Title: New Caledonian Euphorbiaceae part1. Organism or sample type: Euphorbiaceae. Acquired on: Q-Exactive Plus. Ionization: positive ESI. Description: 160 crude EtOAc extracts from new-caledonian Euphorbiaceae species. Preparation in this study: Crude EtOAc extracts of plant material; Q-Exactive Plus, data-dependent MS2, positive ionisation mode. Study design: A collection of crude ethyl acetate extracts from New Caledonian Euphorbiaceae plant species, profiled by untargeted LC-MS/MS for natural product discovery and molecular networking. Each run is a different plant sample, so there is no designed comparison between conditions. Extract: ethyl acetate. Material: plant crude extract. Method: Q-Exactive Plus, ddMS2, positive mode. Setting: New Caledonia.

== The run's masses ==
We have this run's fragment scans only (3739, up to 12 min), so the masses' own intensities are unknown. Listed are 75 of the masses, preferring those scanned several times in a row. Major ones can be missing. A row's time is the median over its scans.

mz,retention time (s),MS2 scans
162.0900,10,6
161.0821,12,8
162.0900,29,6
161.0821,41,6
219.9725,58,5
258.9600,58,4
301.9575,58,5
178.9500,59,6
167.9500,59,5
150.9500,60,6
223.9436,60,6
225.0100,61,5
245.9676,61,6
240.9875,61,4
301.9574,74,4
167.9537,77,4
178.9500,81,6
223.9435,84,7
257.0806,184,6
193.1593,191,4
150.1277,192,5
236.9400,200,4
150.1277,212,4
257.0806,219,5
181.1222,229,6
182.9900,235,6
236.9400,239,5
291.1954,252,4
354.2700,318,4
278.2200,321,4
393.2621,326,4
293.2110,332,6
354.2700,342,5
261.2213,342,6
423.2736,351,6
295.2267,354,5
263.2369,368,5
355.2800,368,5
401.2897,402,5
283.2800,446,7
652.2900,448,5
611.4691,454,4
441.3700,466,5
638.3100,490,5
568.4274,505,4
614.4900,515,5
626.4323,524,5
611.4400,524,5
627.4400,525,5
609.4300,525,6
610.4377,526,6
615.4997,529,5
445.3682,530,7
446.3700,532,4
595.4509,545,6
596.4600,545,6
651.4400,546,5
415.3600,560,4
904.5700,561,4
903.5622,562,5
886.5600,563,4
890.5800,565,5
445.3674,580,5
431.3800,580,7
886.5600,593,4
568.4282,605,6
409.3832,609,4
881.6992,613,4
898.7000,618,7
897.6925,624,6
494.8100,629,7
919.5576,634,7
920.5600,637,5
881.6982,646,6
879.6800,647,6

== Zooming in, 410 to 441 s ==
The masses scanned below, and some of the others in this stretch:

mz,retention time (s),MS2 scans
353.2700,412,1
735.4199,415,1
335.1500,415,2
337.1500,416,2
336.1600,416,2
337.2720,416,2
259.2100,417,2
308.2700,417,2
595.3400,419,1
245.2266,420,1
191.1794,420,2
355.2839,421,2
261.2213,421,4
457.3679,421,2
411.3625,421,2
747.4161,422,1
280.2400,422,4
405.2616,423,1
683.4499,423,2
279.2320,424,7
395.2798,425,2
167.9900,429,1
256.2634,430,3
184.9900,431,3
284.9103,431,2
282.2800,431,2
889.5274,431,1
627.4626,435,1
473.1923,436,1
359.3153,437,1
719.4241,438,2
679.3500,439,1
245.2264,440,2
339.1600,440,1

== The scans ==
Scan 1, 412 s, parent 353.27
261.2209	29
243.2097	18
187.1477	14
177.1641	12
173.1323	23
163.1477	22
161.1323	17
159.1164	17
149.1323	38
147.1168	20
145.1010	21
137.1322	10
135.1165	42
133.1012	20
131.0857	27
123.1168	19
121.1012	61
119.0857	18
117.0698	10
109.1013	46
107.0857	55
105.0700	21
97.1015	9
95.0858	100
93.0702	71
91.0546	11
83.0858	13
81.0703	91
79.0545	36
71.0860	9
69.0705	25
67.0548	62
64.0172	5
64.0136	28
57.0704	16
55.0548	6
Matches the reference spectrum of MG 18:3: C21H36O4, ion [M+H]+. Double-bond position and branching are not determined.
Assigned peaks:
55.0548 C4H7+
57.0704 C4H9+
67.0548 C5H7+
69.0705 C5H9+
79.0545 C6H7+
81.0703 C6H9+
83.0858 C6H11+
91.0546 C7H7+
93.0702 C7H9+
95.0858 C7H11+
97.1015 C7H13+
105.0700 C8H9+
107.0857 C8H11+
109.1013 C8H13+
117.0698 C9H9+
119.0857 C9H11+
123.1168 C9H15+
131.0857 C10H11+
137.1322 C10H17+
145.1010 C11H13+
147.1168 C11H15+
149.1323 C11H17+
159.1164 C12H15+
161.1323 C12H17+
163.1477 C12H19+
173.1323 C13H17+
177.1641 C13H21+
187.1477 C14H19+
261.2209 C18H29O+ (loss of C3H8O3)

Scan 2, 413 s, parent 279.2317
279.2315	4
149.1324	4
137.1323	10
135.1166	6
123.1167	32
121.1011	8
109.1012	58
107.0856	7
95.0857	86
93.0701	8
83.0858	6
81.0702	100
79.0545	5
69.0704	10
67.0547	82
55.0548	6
C18H30O2, seen as [M+H]+: FA 18:3.
Assigned peaks:
55.0548 C4H7+
67.0547 C5H7+
69.0704 C5H9+
79.0545 C6H7+
81.0702 C6H9+
83.0858 C6H11+
93.0701 C7H9+
95.0857 C7H11+
107.0856 C8H11+
109.1012 C8H13+
123.1167 C9H15+
137.1323 C10H17+
149.1324 C11H17+
279.2315 precursor

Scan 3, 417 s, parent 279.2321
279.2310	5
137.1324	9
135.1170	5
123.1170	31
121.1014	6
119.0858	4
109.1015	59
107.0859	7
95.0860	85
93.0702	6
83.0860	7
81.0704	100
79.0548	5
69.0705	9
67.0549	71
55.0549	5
FA 18:3, C18H30O2, [M+H]+ (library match).
Assigned peaks:
67.0549 C5H7+
69.0705 C5H9+
81.0704 C6H9+
93.0702 C7H9+
95.0860 C7H11+
109.1015 C8H13+
123.1170 C9H15+
137.1324 C10H17+
279.2310 precursor

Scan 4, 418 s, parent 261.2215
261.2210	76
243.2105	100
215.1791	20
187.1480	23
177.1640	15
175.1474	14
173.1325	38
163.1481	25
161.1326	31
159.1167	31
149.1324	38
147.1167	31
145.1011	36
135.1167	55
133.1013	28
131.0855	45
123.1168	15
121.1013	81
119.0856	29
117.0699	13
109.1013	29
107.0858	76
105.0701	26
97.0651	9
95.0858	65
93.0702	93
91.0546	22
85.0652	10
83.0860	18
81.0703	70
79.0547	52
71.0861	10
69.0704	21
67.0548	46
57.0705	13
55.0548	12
FA 18:3, C18H30O2, [M+H-H2O]+ (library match).
Assigned peaks:
55.0548 C4H7+
57.0705 C4H9+
67.0548 C5H7+
69.0704 C5H9+
71.0861 C5H11+
79.0547 C6H7+
81.0703 C6H9+
83.0860 C6H11+
91.0546 C7H7+
93.0702 C7H9+
95.0858 C7H11+
97.0651 C6H9O+
105.0701 C8H9+
107.0858 C8H11+
109.1013 C8H13+
117.0699 C9H9+
119.0856 C9H11+
123.1168 C9H15+
131.0855 C10H11+
145.1011 C11H13+
147.1167 C11H15+
149.1324 C11H17+
159.1167 C12H15+
161.1326 C12H17+
163.1481 C12H19+ (loss of C6H10O)
173.1325 C13H17+ (loss of C5H12O)
175.1474 C13H19+ (loss of C5H10O)
177.1640 C13H21+ (loss of C5H8O)
187.1480 C14H19+ (loss of C4H10O)
215.1791 C16H23+ (loss of C2H6O)
243.2105 C18H27+ (loss of H2O)
261.2210 precursor

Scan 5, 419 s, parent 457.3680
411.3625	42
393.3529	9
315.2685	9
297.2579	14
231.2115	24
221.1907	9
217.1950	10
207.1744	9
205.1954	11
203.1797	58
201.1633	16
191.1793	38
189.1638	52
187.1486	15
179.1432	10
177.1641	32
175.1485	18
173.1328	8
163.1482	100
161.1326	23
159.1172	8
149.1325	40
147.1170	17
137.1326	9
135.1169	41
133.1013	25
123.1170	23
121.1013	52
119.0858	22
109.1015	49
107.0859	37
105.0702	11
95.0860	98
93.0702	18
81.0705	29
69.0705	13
C30H48O3, seen as [M+H]+. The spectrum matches Ursolic acid, CC1CCC2(C(=O)O)CCC3(C)C(=CCC4C5(C)CCC(O)C(C)(C)C5CCC43C)C2C1C (MSI level 2).
Assigned peaks:
69.0705 C5H9+
81.0705 C6H9+
93.0702 C7H9+
95.0860 C7H11+
105.0702 C8H9+
107.0859 C8H11+
109.1015 C8H13+
119.0858 C9H11+
123.1170 C9H15+
147.1170 C11H15+
149.1325 C11H17+
159.1172 C12H15+
161.1326 C12H17+
163.1482 C12H19+
173.1328 C13H17+
175.1485 C13H19+
177.1641 C13H21+
179.1432 C12H19O+
187.1486 C14H19+
189.1638 C14H21+
191.1793 C14H23+
201.1633 C15H21+
203.1797 C15H23+
205.1954 C15H25+
207.1744 C14H23O+
217.1950 C16H25+
221.1907 C15H25O+
231.2115 C17H27+
297.2579 C22H33+
315.2685 C22H35O+
393.3529 C29H45+ (loss of CH2O2 + H2O)
411.3625 C29H47O+ (loss of CH2O2)

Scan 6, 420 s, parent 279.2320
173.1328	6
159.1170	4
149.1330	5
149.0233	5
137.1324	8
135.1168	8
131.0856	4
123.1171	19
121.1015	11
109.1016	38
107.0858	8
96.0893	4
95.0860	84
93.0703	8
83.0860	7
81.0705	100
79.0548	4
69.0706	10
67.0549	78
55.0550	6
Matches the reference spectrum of FA 18:3: C18H30O2, ion [M+H]+. The chain is known only by its carbons and double bonds.
Assigned peaks:
55.0550 C4H7+
67.0549 C5H7+
69.0706 C5H9+
79.0548 C6H7+
81.0705 C6H9+
83.0860 C6H11+
93.0703 C7H9+
95.0860 C7H11+
107.0858 C8H11+
109.1016 C8H13+
123.1171 C9H15+
131.0856 C10H11+
137.1324 C10H17+
149.1330 C11H17+

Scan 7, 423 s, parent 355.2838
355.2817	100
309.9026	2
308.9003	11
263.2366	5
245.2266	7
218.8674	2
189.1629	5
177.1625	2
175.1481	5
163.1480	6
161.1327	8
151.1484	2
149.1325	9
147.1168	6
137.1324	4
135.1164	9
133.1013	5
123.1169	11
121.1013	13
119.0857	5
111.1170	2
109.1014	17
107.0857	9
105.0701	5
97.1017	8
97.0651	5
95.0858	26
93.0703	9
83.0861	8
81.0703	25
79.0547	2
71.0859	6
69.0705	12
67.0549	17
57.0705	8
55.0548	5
Tentative: MG 18:2 (C21H38O4, [M+H]+).
Assigned peaks:
79.0547 C6H7+
81.0703 C6H9+
83.0861 C6H11+
93.0703 C7H9+
95.0858 C7H11+
97.0651 C6H9O+
97.1017 C7H13+
105.0701 C8H9+
107.0857 C8H11+
109.1014 C8H13+
111.1170 C8H15+
119.0857 C9H11+
123.1169 C9H15+
137.1324 C10H17+
147.1168 C11H15+
149.1325 C11H17+
151.1484 C11H19+
161.1327 C12H17+
163.1480 C12H19+
175.1481 C13H19+
245.2266 C18H29+
263.2366 C18H31O+ (loss of C3H8O3)
355.2817 precursor

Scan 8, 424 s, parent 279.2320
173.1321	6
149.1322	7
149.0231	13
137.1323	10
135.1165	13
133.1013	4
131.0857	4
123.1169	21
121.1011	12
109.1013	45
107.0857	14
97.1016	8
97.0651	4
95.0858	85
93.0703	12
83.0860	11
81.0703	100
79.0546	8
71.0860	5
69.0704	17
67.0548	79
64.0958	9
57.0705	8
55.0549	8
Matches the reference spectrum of FA 18:2;O: C18H32O3, ion [M+H-H2O]+.
Assigned peaks:
55.0549 C4H7+
57.0705 C4H9+
67.0548 C5H7+
69.0704 C5H9+
71.0860 C5H11+
79.0546 C6H7+
81.0703 C6H9+
83.0860 C6H11+
93.0703 C7H9+
95.0858 C7H11+
97.0651 C6H9O+
97.1016 C7H13+
107.0857 C8H11+
109.1013 C8H13+
123.1169 C9H15+
131.0857 C10H11+
137.1323 C10H17+
149.1322 C11H17+

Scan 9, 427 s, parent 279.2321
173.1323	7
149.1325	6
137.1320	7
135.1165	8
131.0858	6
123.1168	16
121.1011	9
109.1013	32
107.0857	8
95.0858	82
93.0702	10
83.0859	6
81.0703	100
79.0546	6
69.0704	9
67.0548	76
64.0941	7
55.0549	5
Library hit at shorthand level: FA 18:3 | C18H30O2 | [M+H]+.
Assigned peaks:
55.0549 C4H7+
67.0548 C5H7+
69.0704 C5H9+
79.0546 C6H7+
81.0703 C6H9+
83.0859 C6H11+
93.0702 C7H9+
95.0858 C7H11+
107.0857 C8H11+
109.1013 C8H13+
123.1168 C9H15+
131.0858 C10H11+
137.1320 C10H17+
149.1325 C11H17+

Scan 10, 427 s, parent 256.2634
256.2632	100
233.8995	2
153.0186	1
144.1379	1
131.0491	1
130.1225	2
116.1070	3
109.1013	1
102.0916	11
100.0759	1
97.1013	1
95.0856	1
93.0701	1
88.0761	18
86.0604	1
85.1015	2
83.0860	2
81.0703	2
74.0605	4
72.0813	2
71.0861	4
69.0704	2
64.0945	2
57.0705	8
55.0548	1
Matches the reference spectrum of Palmitamide. Formula C16H33NO, ion [M+H]+, structure CCCCCCCCCCCCCCCC(N)=O. Branching and double-bond position are not determined by this spectrum.
Assigned peaks:
55.0548 C4H7+
57.0705 C4H9+
69.0704 C5H9+
71.0861 C5H11+
74.0605 C3H8NO+
81.0703 C6H9+
83.0860 C6H11+
85.1015 C6H13+
86.0604 C4H8NO+
88.0761 C4H10NO+
95.0856 C7H11+
97.1013 C7H13+
100.0759 C5H10NO+
102.0916 C5H12NO+
109.1013 C8H13+
116.1070 C6H14NO+
130.1225 C7H16NO+
144.1379 C8H18NO+
256.2632 precursor

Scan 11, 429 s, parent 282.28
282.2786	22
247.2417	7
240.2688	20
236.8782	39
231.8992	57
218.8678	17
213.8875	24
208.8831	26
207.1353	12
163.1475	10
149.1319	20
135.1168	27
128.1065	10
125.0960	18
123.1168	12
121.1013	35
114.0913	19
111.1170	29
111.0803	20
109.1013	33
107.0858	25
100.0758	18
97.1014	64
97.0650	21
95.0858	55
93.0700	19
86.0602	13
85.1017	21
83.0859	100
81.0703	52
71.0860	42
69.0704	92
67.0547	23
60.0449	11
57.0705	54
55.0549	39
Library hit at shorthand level: FA 18:1 amide | C18H35NO | [M+H]+.
Assigned peaks:
55.0549 C4H7+
57.0705 C4H9+
67.0547 C5H7+
69.0704 C5H9+
71.0860 C5H11+
81.0703 C6H9+
83.0859 C6H11+
85.1017 C6H13+
86.0602 C4H8NO+
93.0700 C7H9+
95.0858 C7H11+
97.0650 C6H9O+
97.1014 C7H13+
100.0758 C5H10NO+
107.0858 C8H11+
109.1013 C8H13+
111.0803 C7H11O+
111.1170 C8H15+
114.0913 C6H12NO+
123.1168 C9H15+
125.0960 C8H13O+
128.1065 C7H14NO+
149.1319 C11H17+
240.2688 C16H34N+ (loss of C2H2O)
247.2417 C18H31+ (loss of H2O + NH3)
282.2786 precursor

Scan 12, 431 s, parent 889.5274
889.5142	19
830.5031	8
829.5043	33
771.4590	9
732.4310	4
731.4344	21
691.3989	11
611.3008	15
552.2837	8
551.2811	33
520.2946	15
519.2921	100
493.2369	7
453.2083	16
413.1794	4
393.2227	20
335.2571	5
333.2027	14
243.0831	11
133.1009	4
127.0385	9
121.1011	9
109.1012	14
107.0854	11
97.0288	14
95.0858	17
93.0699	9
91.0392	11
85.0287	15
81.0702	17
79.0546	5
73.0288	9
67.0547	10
Small ions: 109.1012 C8H13+, 107.0854 C8H11+, 97.0288 C5H5O2+, 95.0858 C7H11+, 93.0699 C7H9+, 91.0392 C3H7O3+, 85.0287 C4H5O2+, 81.0702 C6H9+, 73.0288 C3H5O2+, 67.0547 C5H7+. Formula: undetermined. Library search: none.

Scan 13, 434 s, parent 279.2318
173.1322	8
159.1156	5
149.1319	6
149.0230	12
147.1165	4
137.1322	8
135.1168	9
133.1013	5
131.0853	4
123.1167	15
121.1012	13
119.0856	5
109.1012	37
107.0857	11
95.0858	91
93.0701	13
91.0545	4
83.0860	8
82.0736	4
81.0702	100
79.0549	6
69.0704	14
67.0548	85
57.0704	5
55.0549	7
[M+H-H2O]+ of FA 18:2;O, C18H32O3; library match, given at the level the spectrum supports.
Assigned peaks:
55.0549 C4H7+
57.0704 C4H9+
67.0548 C5H7+
69.0704 C5H9+
79.0549 C6H7+
81.0702 C6H9+
83.0860 C6H11+
91.0545 C7H7+
93.0701 C7H9+
95.0858 C7H11+
107.0857 C8H11+
109.1012 C8H13+
119.0856 C9H11+
123.1167 C9H15+
131.0853 C10H11+
137.1322 C10H17+
147.1165 C11H15+
149.1319 C11H17+

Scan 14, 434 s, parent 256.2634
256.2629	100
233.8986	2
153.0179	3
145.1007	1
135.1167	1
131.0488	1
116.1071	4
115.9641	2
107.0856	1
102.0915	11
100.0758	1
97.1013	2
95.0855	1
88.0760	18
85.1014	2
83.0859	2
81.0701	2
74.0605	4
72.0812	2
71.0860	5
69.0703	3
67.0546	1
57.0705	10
Palmitamide, C16H33NO, [M+H]+, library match (level 2). SMILES NC(=O)CCCCCCCCCCCCCCC In shorthand, FA 16:0 amide. The spectrum does not place double bonds or branches.
Assigned peaks:
57.0705 C4H9+
69.0703 C5H9+
71.0860 C5H11+
72.0812 C4H10N+
74.0605 C3H8NO+
81.0701 C6H9+
83.0859 C6H11+
85.1014 C6H13+
88.0760 C4H10NO+
95.0855 C7H11+
97.1013 C7H13+
100.0758 C5H10NO+
102.0915 C5H12NO+
107.0856 C8H11+
116.1071 C6H14NO+
256.2629 precursor

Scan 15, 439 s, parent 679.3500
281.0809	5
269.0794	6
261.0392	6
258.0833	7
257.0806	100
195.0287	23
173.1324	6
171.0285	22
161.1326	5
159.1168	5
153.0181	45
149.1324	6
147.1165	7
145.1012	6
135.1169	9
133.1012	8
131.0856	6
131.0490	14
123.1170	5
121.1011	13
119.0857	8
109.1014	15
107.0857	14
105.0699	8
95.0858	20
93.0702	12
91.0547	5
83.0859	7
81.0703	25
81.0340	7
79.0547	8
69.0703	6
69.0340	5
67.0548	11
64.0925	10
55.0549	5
Small ions: 173.1324 C13H17+, 161.1326 C12H17+, 149.1324 C11H17+, 147.1165 C11H15+, 145.1012 C11H13+, 131.0856 C10H11+, 123.1170 C9H15+, 119.0857 C9H11+, 109.1014 C8H13+, 107.0857 C8H11+, 105.0699 C8H9+, 95.0858 C7H11+, 93.0702 C7H9+, 91.0547 C7H7+, 83.0859 C6H11+, 81.0703 C6H9+, 81.0340 C5H5O+, 79.0547 C6H7+, 69.0703 C5H9+, 67.0548 C5H7+, 55.0549 C4H7+. Formula: undetermined. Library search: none.

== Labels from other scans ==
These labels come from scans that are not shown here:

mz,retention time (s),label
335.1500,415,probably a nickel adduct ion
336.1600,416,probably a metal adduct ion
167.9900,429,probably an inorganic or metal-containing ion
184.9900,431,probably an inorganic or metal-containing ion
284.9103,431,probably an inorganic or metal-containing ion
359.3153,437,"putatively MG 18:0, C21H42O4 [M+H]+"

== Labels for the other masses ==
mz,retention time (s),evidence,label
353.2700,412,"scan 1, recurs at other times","putatively MG 18:3, C21H36O4 [M+H]+ (perhaps background, or a peak's tail)"
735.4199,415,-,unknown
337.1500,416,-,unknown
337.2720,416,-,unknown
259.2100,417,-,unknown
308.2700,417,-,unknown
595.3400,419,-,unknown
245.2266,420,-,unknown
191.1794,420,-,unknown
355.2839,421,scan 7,"tentatively MG 18:2 or an isomer, C21H38O4 [M+H]+"
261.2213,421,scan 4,"putatively FA 18:3, C18H30O2 [M+H-H2O]+"
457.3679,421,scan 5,"putatively Ursolic acid, C30H48O3 [M+H]+"
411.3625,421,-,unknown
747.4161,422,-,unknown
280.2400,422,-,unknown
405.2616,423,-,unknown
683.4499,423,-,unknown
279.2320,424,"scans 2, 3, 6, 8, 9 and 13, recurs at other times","putatively FA 18:3, C18H30O2 [M+H]+ (perhaps background, or a peak's tail)"
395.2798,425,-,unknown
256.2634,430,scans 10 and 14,"putatively Palmitamide or an isomer, C16H33NO [M+H]+, usually a lab contaminant"
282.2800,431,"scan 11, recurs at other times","putatively FA 18:1 amide, C18H35NO [M+H]+, usually a lab contaminant (perhaps background, or a peak's tail)"
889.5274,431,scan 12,unknown
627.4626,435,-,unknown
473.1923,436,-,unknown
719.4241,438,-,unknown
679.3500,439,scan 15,unknown
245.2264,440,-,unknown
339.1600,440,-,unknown